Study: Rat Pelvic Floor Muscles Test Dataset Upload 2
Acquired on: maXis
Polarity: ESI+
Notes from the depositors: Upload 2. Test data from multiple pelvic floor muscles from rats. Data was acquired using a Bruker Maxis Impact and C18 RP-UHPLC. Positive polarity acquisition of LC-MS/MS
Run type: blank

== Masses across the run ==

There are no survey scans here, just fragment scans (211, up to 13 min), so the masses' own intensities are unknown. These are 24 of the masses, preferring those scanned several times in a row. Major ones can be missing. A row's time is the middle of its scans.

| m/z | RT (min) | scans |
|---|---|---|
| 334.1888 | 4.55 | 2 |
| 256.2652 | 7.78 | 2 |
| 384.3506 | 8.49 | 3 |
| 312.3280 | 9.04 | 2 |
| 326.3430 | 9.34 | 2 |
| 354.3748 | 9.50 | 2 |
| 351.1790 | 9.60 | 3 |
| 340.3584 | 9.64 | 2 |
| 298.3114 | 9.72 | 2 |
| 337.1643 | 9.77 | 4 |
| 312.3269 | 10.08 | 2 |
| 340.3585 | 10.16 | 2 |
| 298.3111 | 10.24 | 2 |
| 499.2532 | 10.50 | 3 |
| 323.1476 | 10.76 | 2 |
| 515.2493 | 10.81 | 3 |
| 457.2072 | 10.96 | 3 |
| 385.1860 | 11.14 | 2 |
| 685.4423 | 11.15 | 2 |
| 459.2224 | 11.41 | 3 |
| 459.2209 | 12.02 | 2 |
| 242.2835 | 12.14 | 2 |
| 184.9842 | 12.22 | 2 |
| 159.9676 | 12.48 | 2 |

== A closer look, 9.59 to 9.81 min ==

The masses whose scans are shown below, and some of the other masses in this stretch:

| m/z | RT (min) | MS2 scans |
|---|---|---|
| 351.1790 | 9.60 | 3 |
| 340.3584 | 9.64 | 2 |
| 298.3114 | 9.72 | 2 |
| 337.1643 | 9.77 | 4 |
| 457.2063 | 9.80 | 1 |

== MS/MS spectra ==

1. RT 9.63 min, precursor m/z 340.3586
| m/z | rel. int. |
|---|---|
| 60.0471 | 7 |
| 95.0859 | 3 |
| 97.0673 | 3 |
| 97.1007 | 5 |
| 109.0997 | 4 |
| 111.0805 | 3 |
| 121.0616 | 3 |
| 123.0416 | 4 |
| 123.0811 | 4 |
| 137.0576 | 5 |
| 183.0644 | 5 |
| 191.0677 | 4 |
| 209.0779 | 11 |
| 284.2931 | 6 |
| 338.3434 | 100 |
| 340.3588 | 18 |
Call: Ion formula C22H46NO+; adduct and structure open.

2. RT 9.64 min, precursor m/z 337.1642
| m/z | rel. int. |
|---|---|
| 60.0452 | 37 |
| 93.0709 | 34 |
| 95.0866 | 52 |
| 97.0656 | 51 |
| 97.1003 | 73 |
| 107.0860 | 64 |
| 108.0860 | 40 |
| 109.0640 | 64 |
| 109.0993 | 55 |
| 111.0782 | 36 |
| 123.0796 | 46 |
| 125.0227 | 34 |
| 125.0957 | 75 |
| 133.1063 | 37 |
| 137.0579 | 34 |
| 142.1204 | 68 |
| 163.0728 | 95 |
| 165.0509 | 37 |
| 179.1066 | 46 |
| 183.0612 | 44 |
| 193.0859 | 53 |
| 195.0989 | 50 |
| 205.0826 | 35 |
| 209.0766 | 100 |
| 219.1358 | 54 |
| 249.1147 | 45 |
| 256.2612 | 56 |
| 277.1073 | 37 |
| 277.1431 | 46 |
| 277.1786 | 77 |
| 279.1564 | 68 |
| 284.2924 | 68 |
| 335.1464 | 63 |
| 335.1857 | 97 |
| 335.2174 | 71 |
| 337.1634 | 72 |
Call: Tentative composition C16H26NaO6+. This spectrum alone may not be enough to confirm it. Confidence 0.53.
Peak formulas, by exact mass: 93.0709 C7H9+; 95.0866 C7H11+; 97.0656 C6H9O+; 97.1003 C7H13+; 107.0860 C8H11+; 111.0782 C5H12NaO+; 125.0227 C6H5O3+; 125.0957 C8H13O+; 163.0728 C8H12NaO2+ loss of C8H14O4; 165.0509 C7H10NaO3+ loss of C9H16O3; 179.1066 C11H15O2+ loss of C5H11NaO4; 183.0612 C7H12NaO4+ loss of C9H14O2; 193.0859 C11H13O3+; 205.0826 C10H14NaO3+ loss of C6H12O3; 209.0766 C9H14NaO4+ loss of C7H12O2; 337.1634 precursor

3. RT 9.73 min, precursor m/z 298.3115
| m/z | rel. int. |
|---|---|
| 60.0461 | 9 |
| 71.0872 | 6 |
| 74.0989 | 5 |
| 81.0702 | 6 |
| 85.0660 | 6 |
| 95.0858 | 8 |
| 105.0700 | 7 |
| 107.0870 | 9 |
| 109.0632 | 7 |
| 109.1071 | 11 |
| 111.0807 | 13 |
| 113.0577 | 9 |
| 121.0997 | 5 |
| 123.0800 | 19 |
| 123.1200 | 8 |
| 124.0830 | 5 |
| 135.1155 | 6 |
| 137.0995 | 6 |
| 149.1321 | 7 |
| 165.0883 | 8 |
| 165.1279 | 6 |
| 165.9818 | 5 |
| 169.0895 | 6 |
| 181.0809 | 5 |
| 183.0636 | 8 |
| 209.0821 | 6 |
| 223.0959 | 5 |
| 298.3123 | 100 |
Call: Tentative composition C19H40NO+. This scan alone may not settle the call.

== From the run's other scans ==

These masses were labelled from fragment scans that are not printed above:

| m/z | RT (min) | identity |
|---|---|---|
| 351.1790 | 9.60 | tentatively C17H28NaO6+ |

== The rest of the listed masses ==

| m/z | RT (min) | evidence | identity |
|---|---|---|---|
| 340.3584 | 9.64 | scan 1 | probably C22H46NO+ |
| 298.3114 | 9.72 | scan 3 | tentatively C19H40NO+ |
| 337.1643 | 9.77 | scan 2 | tentatively C16H26NaO6+ |
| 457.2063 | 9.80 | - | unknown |